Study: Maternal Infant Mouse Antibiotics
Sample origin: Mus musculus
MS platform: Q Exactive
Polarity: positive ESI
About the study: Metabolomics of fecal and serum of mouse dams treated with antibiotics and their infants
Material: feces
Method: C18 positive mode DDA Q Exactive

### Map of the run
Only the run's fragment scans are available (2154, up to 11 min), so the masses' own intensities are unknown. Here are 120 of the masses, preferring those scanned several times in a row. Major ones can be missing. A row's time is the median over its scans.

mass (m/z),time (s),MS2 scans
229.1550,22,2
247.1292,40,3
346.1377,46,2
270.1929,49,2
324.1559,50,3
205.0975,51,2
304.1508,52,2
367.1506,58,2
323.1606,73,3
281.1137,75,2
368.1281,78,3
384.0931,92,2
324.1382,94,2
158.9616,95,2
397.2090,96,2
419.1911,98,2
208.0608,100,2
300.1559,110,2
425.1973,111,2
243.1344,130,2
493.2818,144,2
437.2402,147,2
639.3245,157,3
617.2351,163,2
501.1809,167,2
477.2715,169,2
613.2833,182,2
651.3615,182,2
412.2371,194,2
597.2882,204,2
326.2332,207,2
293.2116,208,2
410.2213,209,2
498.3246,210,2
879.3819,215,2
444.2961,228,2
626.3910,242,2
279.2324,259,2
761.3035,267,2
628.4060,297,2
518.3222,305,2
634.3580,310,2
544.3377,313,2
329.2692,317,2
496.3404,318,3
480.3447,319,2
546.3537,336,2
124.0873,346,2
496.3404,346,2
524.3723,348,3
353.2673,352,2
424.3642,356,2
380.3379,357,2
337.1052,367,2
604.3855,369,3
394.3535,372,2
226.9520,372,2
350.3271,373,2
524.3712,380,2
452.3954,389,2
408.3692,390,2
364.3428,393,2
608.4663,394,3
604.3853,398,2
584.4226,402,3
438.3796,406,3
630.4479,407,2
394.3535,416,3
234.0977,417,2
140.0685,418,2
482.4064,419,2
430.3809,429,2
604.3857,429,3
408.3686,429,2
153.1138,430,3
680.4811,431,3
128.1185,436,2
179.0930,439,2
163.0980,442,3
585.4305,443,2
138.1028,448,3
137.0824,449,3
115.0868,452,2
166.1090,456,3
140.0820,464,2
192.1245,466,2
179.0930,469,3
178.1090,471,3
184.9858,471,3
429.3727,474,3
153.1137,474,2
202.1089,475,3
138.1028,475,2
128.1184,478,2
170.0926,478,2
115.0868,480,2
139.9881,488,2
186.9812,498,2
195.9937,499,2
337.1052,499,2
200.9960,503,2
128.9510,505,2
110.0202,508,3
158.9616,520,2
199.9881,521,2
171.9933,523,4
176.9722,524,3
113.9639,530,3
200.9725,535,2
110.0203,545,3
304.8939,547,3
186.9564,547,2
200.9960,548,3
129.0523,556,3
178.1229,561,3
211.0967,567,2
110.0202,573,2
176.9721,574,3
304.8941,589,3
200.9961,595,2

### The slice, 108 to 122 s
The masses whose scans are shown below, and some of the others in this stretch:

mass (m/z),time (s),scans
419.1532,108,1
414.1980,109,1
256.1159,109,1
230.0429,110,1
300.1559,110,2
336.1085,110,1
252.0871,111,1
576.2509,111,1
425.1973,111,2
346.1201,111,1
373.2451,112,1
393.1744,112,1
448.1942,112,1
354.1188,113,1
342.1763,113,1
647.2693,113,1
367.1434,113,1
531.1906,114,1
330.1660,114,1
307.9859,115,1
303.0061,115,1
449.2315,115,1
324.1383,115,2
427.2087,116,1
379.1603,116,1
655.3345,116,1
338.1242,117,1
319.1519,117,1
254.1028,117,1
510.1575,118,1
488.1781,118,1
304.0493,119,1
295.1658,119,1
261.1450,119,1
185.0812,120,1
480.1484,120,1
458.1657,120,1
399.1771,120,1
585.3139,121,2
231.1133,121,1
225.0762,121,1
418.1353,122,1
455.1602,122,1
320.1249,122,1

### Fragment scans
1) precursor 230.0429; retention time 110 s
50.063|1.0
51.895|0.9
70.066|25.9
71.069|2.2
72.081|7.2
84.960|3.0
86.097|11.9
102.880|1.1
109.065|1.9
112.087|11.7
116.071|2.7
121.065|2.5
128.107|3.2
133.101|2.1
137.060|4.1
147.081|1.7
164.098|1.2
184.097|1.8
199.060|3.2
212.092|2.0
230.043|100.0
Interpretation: Ion formula C10H9NNaO4+; adduct and structure open. This ion alone may not settle the call.

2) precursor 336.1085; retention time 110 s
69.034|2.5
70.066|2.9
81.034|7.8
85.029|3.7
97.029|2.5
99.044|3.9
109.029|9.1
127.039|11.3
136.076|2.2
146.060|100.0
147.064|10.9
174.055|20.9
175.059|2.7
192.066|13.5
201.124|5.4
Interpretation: Ion formula C16H18NO7+; adduct and structure open.
Peaks:
192.066 C10H10NO3+ loss of C6H8O4
174.055 C10H8NO2+ loss of C6H10O5
146.060 C9H8NO+ loss of C7H10O6
127.039 C6H7O3+
109.029 C6H5O2+
81.034 C5H5O+
Chance of each structure for C16H19NO8 [M+H-H2O]+:
2-oxindole-3-acetyl-glucose, O=C(CC1C(=O)Nc2ccccc21)OC1OC(CO)C(O)C(O)C1O: 8%
O=C(CC1C(=O)Nc2ccccc21)OCC1OC(O)C(O)C(O)C1O (in silico): 5%
none of these: 87%

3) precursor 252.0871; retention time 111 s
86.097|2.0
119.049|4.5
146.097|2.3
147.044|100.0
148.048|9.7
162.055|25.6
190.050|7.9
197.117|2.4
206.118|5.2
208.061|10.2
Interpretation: Likely formula C12H13NO5 ([M+H]+, ion C12H14NO5+).
Peaks:
208.061 C10H10NO4+ loss of C2H4O
190.050 C10H8NO3+ loss of C2H6O2
162.055 C9H8NO2+ loss of C3H6O3
147.044 C9H7O2+ loss of C3H7NO3
119.049 C8H7O+ loss of C4H7NO4
Chance of each structure for C12H13NO5 [M+H]+:
Hypoxyloamide, CC(O)C1(C(N)=O)CC(=O)Oc2ccc(O)cc21: 10%
O=C(C=Cc1ccc(O)cc1)NCC(O)C(=O)O: 8%
none of these: 82%

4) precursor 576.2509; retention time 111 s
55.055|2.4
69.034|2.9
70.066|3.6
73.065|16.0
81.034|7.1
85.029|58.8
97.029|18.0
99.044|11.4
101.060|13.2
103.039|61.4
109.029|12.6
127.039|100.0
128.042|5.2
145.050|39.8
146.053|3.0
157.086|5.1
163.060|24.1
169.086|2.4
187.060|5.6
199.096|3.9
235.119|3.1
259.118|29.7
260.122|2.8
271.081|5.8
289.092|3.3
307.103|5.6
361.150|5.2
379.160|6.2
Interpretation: Likely formula C22H38O16 ([M+NH4]+, ion C22H42NO16+).
Peaks:
379.160 C16H27O10+ loss of C6H15NO6
307.103 C12H19O9+
271.081 C12H15O7+
259.118 C12H19O6+
187.060 C8H11O5+
163.060 C6H11O5+
157.086 C8H13O3+
145.050 C6H9O4+
127.039 C6H7O3+
109.029 C6H5O2+
103.039 C4H7O3+
101.060 C5H9O2+
99.044 C5H7O2+
97.029 C5H5O2+
85.029 C4H5O2+
81.034 C5H5O+
73.065 C4H9O+

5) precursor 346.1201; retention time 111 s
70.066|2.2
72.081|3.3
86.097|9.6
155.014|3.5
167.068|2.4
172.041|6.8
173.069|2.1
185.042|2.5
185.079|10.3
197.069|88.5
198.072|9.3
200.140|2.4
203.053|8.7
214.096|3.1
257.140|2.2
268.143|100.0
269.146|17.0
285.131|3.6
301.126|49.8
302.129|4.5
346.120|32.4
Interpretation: Tentatively CC1(C)SC(CNC(=O)C(N)c2ccccc2)NC1C(=O)O (C15H21N3O3S, [M+Na]+). Class: Carboxylic acids and derivatives. This ion alone may not settle the call.
Peaks:
346.120 C15H21N3NaO3S+ (precursor)
268.143 C14H19N3NaO+ loss of CH2O2S
203.053 C12H11OS+ loss of C3H10N3NaO2
197.069 C10H10N2NaO+ loss of C5H11NO2S
86.097 C5H12N+

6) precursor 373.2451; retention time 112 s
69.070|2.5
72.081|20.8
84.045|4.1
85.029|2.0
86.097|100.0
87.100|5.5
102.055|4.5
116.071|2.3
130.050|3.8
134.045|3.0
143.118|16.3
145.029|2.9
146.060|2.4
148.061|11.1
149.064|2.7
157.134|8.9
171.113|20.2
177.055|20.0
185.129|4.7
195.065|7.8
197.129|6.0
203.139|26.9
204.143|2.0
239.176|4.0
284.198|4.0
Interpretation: Likely formula C17H32N4O5 ([M+H]+, ion C17H33N4O5+). Class: Polypeptides.
Peaks:
239.176 C13H23N2O2+ loss of C4H10N2O3
203.139 C9H19N2O3+ loss of C8H14N2O2
197.129 C10H17N2O2+ loss of C7H16N2O3
195.065 C10H11O4+
185.129 C9H17N2O2+ loss of C8H16N2O3
177.055 C10H9O3+
171.113 C8H15N2O2+
157.134 C8H17N2O+
148.061 C5H10NO4+
143.118 C7H15N2O+
102.055 C4H8NO2+
86.097 C5H12N+
84.045 C4H6NO+
72.081 C4H10N+
Chance of each structure for C17H32N4O5 [M+H]+:
CCC(C)C(NC(=O)C(C)NC(=O)C(N)C(C)C)C(=O)NC(C)C(=O)O: 9%
CCC(C)C(NC(=O)C(NC(=O)C(C)N)C(C)C)C(=O)NC(C)C(=O)O: 6%
CCC(C)C(NC(=O)CN)C(=O)NC(CC(C)C)C(=O)NC(C)C(=O)O: 5%
none of these: 80%

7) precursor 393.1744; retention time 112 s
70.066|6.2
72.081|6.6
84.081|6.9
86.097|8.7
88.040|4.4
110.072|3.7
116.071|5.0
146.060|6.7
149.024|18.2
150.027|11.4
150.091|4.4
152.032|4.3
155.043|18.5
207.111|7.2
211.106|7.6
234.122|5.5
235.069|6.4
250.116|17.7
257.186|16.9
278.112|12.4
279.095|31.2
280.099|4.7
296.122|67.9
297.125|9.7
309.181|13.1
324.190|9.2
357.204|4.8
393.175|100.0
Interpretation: Likely formula C16H26N4O6 ([M+Na]+, ion C16H26N4NaO6+).
Peaks:
393.175 C16H26N4NaO6+ (precursor)
309.181 C16H25N2O4+ loss of HN2NaO2
296.122 C11H19N3NaO5+ loss of C5H7NO
279.095 C11H16N2NaO5+ loss of C5H10N2O
278.112 C11H17N3NaO4+ loss of C5H9NO2
257.186 C13H25N2O3+ loss of C3HN2NaO3
250.116 C10H17N3NaO3+ loss of C6H9NO3
235.069 C9H12N2NaO4+ loss of C7H14N2O2
234.122 C10H17N3NaO2+ loss of C6H9NO4
211.106 C8H16N2NaO3+ loss of C8H10N2O3
207.111 C9H16N2NaO2+ loss of C7H10N2O4
155.043 C4H8N2NaO3+
152.032 C5H7NNaO3+
150.091 C9H12NO+
150.027 C4H5N3NaO2+
149.024 C8H5O3+
146.060 C9H8NO+
116.071 C5H10NO2+
110.072 C5H8N3+
88.040 C3H6NO2+
86.097 C5H12N+
84.081 C5H10N+
72.081 C4H10N+
70.066 C4H8N+

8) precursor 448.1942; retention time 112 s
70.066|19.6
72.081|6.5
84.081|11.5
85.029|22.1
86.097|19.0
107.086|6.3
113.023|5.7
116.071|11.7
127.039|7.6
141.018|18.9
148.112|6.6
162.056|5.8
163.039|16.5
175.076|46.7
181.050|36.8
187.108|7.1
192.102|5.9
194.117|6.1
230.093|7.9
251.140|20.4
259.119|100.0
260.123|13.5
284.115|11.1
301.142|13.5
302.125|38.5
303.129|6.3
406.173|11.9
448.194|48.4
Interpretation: Best ion formula, uncertain: C19H26N7O6+.
Peaks:
448.194 C19H26N7O6+ (precursor)
406.173 C18H24N5O6+ loss of CH2N2
302.125 C14H16N5O3+ loss of C5H10N2O3
301.142 C14H17N6O2+ loss of C5H9NO4
284.115 C14H14N5O2+ loss of C5H12N2O4
259.119 C13H15N4O2+ loss of C6H11N3O4
251.140 C13H19N2O3+ loss of C6H7N5O3
230.093 C12H12N3O2+
194.117 C11H16NO2+
192.102 C11H14NO2+
187.108 C8H15N2O3+
181.050 C9H9O4+
175.076 C11H11O2+
163.039 C9H7O3+
162.056 C9H8NO2+
148.112 C10H14N+
141.018 C6H5O4+
127.039 C6H7O3+
116.071 C5H10NO2+
113.023 C5H5O3+
107.086 C8H11+
86.097 C5H12N+
85.029 C4H5O2+
84.081 C5H10N+
72.081 C4H10N+
70.066 C4H8N+

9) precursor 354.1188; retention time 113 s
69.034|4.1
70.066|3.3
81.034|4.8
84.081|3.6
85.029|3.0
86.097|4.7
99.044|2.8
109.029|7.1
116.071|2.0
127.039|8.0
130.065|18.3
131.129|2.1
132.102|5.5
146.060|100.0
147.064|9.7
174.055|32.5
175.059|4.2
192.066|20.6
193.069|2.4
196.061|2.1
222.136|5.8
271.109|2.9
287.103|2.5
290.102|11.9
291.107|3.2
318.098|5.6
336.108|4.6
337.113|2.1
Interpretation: Ion formula C16H20NO8+; adduct and structure open.
Peaks:
336.108 C16H18NO7+ loss of H2O
318.098 C16H16NO6+ loss of 2 H2O
290.102 C15H16NO5+ loss of CH2O2 + H2O
192.066 C10H10NO3+ loss of C6H10O5
174.055 C10H8NO2+ loss of C6H12O6
146.060 C9H8NO+
132.102 C6H14NO2+
130.065 C9H8N+
127.039 C6H7O3+
109.029 C6H5O2+
86.097 C5H12N+
81.034 C5H5O+
69.034 C4H5O+

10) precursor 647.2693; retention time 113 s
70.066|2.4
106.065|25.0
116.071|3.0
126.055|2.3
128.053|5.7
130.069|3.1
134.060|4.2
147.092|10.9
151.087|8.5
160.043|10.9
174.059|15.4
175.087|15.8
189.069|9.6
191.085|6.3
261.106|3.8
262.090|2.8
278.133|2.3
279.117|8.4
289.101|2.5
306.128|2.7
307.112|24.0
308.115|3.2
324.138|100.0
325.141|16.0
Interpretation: Appears at about the same time as scan 5, and the two masses fit one molecule, C15H21N3O3S, as [M+Na]+ there and [2M+H]+ here. So this ion is probably C30H43N6O6S2+.
Peaks:
175.087 C10H11N2O+
174.059 C7H12NO2S+
160.043 C6H10NO2S+
151.087 C8H11N2O+
147.092 C9H11N2+
134.060 C8H8NO+
128.053 C6H10NS+
106.065 C7H8N+

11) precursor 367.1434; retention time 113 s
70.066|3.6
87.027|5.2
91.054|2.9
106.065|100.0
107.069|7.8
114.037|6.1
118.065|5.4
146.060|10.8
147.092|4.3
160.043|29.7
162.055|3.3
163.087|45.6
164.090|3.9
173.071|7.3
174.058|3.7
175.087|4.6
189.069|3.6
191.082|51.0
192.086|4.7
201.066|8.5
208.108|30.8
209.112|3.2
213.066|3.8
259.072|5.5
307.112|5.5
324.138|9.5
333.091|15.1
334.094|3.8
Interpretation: Likely formula C16H22N4O4S ([M+H]+, ion C16H23N4O4S+).
Peaks:
324.138 C15H22N3O3S+ loss of HNCO
307.112 C15H19N2O3S+ loss of CH4N2O
259.072 C13H11N2O4+
208.108 C10H14N3O2+ loss of C6H9NO2S
191.082 C10H11N2O2+ loss of C6H12N2O2S
175.087 C10H11N2O+ loss of C6H12N2O3S
173.071 C10H9N2O+ loss of C6H14N2O3S
163.087 C9H11N2O+
160.043 C6H10NO2S+
147.092 C9H11N2+
146.060 C9H8NO+
118.065 C8H8N+
114.037 C5H8NS+
106.065 C7H8N+
87.027 C4H7S+

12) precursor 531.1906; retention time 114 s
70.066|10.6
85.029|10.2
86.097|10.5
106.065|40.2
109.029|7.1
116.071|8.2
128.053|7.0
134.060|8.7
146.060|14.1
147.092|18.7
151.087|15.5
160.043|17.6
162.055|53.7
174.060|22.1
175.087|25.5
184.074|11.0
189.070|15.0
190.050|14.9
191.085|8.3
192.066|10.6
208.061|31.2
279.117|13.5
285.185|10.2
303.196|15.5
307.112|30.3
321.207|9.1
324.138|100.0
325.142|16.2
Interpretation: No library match. Formula: undetermined. Fragments with one fitting formula: 151.087 C8H11N2O+, 147.092 C9H11N2+, 146.060 C9H8NO+, 116.071 C5H10NO2+, 109.029 C6H5O2+, 106.065 C7H8N+, 86.097 C5H12N+, 85.029 C4H5O2+, 70.066 C4H8N+.

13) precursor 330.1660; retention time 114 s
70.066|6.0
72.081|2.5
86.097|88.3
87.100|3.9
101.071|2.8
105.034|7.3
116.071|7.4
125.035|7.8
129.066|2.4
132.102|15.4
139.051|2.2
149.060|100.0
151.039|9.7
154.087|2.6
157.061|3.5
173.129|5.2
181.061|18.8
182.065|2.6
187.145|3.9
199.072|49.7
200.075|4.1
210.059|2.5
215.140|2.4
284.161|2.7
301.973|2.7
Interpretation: Best ion formula, uncertain: C14H24N3O6+.
Peaks:
199.072 C8H11N2O4+ loss of C6H13NO2
181.061 C8H9N2O3+ loss of C6H15NO3
173.129 C8H17N2O2+ loss of C6H7NO4
151.039 C8H7O3+ loss of C6H17N3O3
149.060 C9H9O2+ loss of C5H15N3O4
132.102 C6H14NO2+ loss of C8H10N2O4
125.035 C5H5N2O2+
116.071 C5H10NO2+
105.034 C7H5O+
86.097 C5H12N+
70.066 C4H8N+

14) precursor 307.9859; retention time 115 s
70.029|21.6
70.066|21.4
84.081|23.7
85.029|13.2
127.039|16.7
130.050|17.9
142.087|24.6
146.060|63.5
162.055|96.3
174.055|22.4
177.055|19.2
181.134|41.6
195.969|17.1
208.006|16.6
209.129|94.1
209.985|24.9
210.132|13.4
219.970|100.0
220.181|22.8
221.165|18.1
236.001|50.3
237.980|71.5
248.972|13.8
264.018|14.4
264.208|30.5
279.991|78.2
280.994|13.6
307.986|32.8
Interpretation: Reads as metal adduct ion.

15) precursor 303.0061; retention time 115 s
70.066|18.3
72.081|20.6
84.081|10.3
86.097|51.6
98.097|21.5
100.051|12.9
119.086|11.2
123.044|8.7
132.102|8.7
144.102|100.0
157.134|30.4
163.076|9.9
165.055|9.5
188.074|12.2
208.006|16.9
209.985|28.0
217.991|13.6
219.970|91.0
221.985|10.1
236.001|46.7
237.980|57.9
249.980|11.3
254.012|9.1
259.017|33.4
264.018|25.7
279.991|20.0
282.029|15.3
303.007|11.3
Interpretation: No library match. Formula: undetermined. Mass differences fit CO2 to 259.017. Fragments with one fitting formula: 100.051 C3H6N3O+, 98.097 C6H12N+, 86.097 C5H12N+, 84.081 C5H10N+, 72.081 C4H10N+, 70.066 C4H8N+. Often a marker: 86.097 (leucine or isoleucine immonium), 70.066 (proline immonium); isomers are possible.

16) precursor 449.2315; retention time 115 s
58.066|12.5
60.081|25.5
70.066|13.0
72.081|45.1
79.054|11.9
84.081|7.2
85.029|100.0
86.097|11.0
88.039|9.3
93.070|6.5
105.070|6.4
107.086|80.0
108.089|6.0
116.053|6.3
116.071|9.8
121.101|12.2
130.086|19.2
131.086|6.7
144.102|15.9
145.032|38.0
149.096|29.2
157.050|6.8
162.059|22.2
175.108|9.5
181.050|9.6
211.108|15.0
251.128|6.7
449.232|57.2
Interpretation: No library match. Tentative formulas, best first: C20H37N2O7S+ 0.09. Fragments with one fitting formula: 157.050 C7H9O4+, 149.096 C10H13O+, 144.102 C7H14NO2+, 131.086 C10H11+, 130.086 C6H12NO2+, 121.101 C9H13+, 116.071 C5H10NO2+, 107.086 C8H11+, 105.070 C8H9+, 93.070 C7H9+, 88.039 C3H6NO2+, 86.097 C5H12N+, 85.029 C4H5O2+, 84.081 C5H10N+, 79.054 C6H7+, 72.081 C4H10N+, 70.066 C4H8N+, 60.081 C3H10N+, 58.066 C3H8N+. Often a marker: 85.029 (the acylcarnitine marker); isomers are possible.

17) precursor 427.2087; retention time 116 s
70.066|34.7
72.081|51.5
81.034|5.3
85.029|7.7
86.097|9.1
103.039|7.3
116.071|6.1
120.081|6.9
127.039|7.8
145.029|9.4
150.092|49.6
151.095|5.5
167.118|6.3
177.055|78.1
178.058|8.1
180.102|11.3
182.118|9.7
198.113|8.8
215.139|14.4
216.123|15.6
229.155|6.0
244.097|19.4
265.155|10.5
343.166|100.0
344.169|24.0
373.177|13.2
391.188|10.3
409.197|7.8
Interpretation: Likely formula C20H30N2O8 ([M+H]+, ion C20H31N2O8+).
Peaks:
409.197 C20H29N2O7+ loss of H2O
391.188 C20H27N2O6+ loss of 2 H2O
373.177 C20H25N2O5+ loss of 3 H2O
343.166 C19H23N2O4+
265.155 C14H21N2O3+ loss of C6H10O5
229.155 C11H21N2O3+ loss of C9H10O5
216.123 C10H18NO4+
215.139 C10H19N2O3+
198.113 C10H16NO3+
182.118 C10H16NO2+
180.102 C10H14NO2+
177.055 C10H9O3+
167.118 C9H15N2O+
150.092 C9H12NO+
145.029 C9H5O2+
127.039 C6H7O3+
120.081 C8H10N+
116.071 C5H10NO2+
103.039 C4H7O3+
86.097 C5H12N+
85.029 C4H5O2+
81.034 C5H5O+
72.081 C4H10N+
70.066 C4H8N+
Chance of each structure for C20H30N2O8 [M+H]+:
COc1cc(C=CC(=O)NCCCCNCC(=O)C(O)C(O)C(O)CO)ccc1O (in silico): 21%
none of these: 79%

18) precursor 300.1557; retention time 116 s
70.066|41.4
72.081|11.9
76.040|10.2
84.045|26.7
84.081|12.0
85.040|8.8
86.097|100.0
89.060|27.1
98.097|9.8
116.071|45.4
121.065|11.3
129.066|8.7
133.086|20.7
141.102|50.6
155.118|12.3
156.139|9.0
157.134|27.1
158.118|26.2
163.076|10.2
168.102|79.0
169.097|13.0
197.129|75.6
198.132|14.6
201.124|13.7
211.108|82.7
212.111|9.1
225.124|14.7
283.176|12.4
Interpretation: Best ion formula, uncertain: C13H22N3O5+.
Peaks:
225.124 C11H17N2O3+ loss of C2H5NO2
211.108 C10H15N2O3+ loss of C3H7NO2
201.124 C9H17N2O3+ loss of C4H5NO2
197.129 C10H17N2O2+ loss of C3H5NO3
169.097 C8H13N2O2+ loss of C5H9NO3
168.102 C9H14NO2+ loss of C4H8N2O3
163.076 C10H11O2+ loss of C3H11N3O3
158.118 C8H16NO2+ loss of C5H6N2O3
157.134 C8H17N2O+ loss of C5H5NO4
156.139 C9H18NO+ loss of C4H4N2O4
155.118 C8H15N2O+ loss of C5H7NO4
141.102 C7H13N2O+ loss of C6H9NO4
133.086 C6H13O3+ loss of C7H9N3O2
129.066 C5H9N2O2+ loss of C8H13NO3
121.065 C8H9O+ loss of C5H13N3O4
116.071 C5H10NO2+ loss of C8H12N2O3
98.097 C6H12N+
89.060 C4H9O2+
86.097 C5H12N+
85.040 C3H5N2O+
84.081 C5H10N+
84.045 C4H6NO+
76.040 C2H6NO2+
72.081 C4H10N+
70.066 C4H8N+

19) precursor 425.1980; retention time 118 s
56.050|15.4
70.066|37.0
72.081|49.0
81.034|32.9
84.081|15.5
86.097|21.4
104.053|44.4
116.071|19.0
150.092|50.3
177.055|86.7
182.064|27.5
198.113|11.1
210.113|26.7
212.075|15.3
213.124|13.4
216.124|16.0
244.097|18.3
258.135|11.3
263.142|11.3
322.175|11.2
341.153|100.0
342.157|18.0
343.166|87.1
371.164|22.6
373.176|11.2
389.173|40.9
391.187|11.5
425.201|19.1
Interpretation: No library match. Formula: undetermined. Fragments with one fitting formula: 150.092 C9H12NO+, 116.071 C5H10NO2+, 86.097 C5H12N+, 84.081 C5H10N+, 81.034 C5H5O+, 72.081 C4H10N+, 70.066 C4H8N+, 56.050 C3H6N+. Often a marker: 86.097 (leucine or isoleucine immonium), 84.081 (lysine or pipecolate immonium), 70.066 (proline immonium); isomers are possible.

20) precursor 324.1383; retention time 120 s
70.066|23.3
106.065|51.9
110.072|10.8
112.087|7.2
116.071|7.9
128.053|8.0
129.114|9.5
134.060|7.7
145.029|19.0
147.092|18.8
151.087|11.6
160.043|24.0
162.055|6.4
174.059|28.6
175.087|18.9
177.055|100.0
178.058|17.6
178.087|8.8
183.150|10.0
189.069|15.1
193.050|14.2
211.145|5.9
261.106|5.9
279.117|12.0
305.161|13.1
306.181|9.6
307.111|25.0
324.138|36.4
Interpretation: Appears at about the same time as scan 5, and the two masses fit one molecule, C15H21N3O3S, as [M+Na]+ there and [M+H]+ here. Tentatively CC1(C)SC(CNC(=O)C(N)c2ccccc2)NC1C(=O)O (C15H21N3O3S, [M+H]+).
Peaks:
324.138 C15H22N3O3S+ (precursor)
307.111 C15H19N2O3S+ loss of NH3
279.117 C14H19N2O2S+ loss of CH3NO
261.106 C14H17N2OS+ loss of CH5NO2
211.145 C11H19N2O2+ loss of C4H3NOS
189.069 C7H13N2O2S+ loss of C8H9NO
183.150 C10H19N2O+ loss of C5H3NO2S
178.087 C10H12NO2+ loss of C5H10N2OS
177.055 C10H9O3+ loss of C5H13N3S
175.087 C10H11N2O+ loss of C5H11NO2S
174.059 C7H12NO2S+ loss of C8H10N2O
162.055 C9H8NO2+ loss of C6H14N2OS
160.043 C6H10NO2S+ loss of C9H12N2O
151.087 C8H11N2O+ loss of C7H11NO2S
147.092 C9H11N2+ loss of C6H11NO3S
145.029 C9H5O2+ loss of C6H17N3OS
134.060 C8H8NO+ loss of C7H14N2O2S
128.053 C6H10NS+ loss of C9H12N2O3
116.071 C5H10NO2+
112.087 C5H10N3+
110.072 C5H8N3+
106.065 C7H8N+
70.066 C4H8N+
Chance of each structure for C15H21N3O3S [M+H]+:
CC1(C)SC(CNC(=O)C(N)c2ccccc2)NC1C(=O)O: 61%
CC1(C)SC(C(N)C(=O)NCc2ccccc2)NC1C(=O)O: 4%
none of these: 35%

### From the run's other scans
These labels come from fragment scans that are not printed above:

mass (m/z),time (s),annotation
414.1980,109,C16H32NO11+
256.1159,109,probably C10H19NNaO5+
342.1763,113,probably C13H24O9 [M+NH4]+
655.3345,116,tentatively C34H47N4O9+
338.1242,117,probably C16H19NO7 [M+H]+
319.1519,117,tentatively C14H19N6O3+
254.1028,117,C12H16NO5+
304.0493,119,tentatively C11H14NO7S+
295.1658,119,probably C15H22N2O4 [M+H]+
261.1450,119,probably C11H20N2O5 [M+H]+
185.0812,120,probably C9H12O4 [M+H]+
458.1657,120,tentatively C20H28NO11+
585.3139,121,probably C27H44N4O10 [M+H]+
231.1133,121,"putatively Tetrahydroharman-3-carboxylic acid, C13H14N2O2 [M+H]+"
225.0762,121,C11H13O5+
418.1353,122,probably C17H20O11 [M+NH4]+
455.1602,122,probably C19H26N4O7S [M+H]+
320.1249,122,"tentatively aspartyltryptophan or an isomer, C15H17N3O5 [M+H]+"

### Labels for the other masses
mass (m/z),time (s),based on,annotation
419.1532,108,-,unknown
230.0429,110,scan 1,probably C10H9NNaO4+
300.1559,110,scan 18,tentatively C13H22N3O5+
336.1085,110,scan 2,C16H18NO7+
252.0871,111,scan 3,probably C12H13NO5 [M+H]+
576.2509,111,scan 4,probably C22H38O16 [M+NH4]+
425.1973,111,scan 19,unknown
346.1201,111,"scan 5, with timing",probably [M+Na]+ of the molecule that gives 324.1383 (tentatively CC1(C)SC(CNC(=O)C(N)c2ccccc2)NC1C(=O)O)
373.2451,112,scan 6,probably C17H32N4O5 [M+H]+
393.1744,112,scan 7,probably C16H26N4O6 [M+Na]+
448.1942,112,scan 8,tentatively C19H26N7O6+
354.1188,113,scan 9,C16H20NO8+
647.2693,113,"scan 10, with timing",probably [2M+H]+ of the molecule that gives 324.1383 (tentatively CC1(C)SC(CNC(=O)C(N)c2ccccc2)NC1C(=O)O)
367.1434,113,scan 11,probably C16H22N4O4S [M+H]+
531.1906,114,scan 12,unknown
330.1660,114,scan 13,tentatively C14H24N3O6+
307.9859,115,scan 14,probably a metal adduct ion
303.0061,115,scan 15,unknown
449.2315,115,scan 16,unknown
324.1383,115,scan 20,"tentatively CC1(C)SC(CNC(=O)C(N)c2ccccc2)NC1C(=O)O, C15H21N3O3S [M+H]+"
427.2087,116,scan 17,probably C20H30N2O8 [M+H]+
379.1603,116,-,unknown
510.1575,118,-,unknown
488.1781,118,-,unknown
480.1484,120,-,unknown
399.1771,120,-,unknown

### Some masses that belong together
- At 115 s, 3 masses probably come from one molecule, tentatively CC1(C)SC(CNC(=O)C(N)c2ccccc2)NC1C(=O)O (C15H21N3O3S): 324.1383 [M+H]+, 346.1201 [M+Na]+ and 647.2693 [2M+H]+.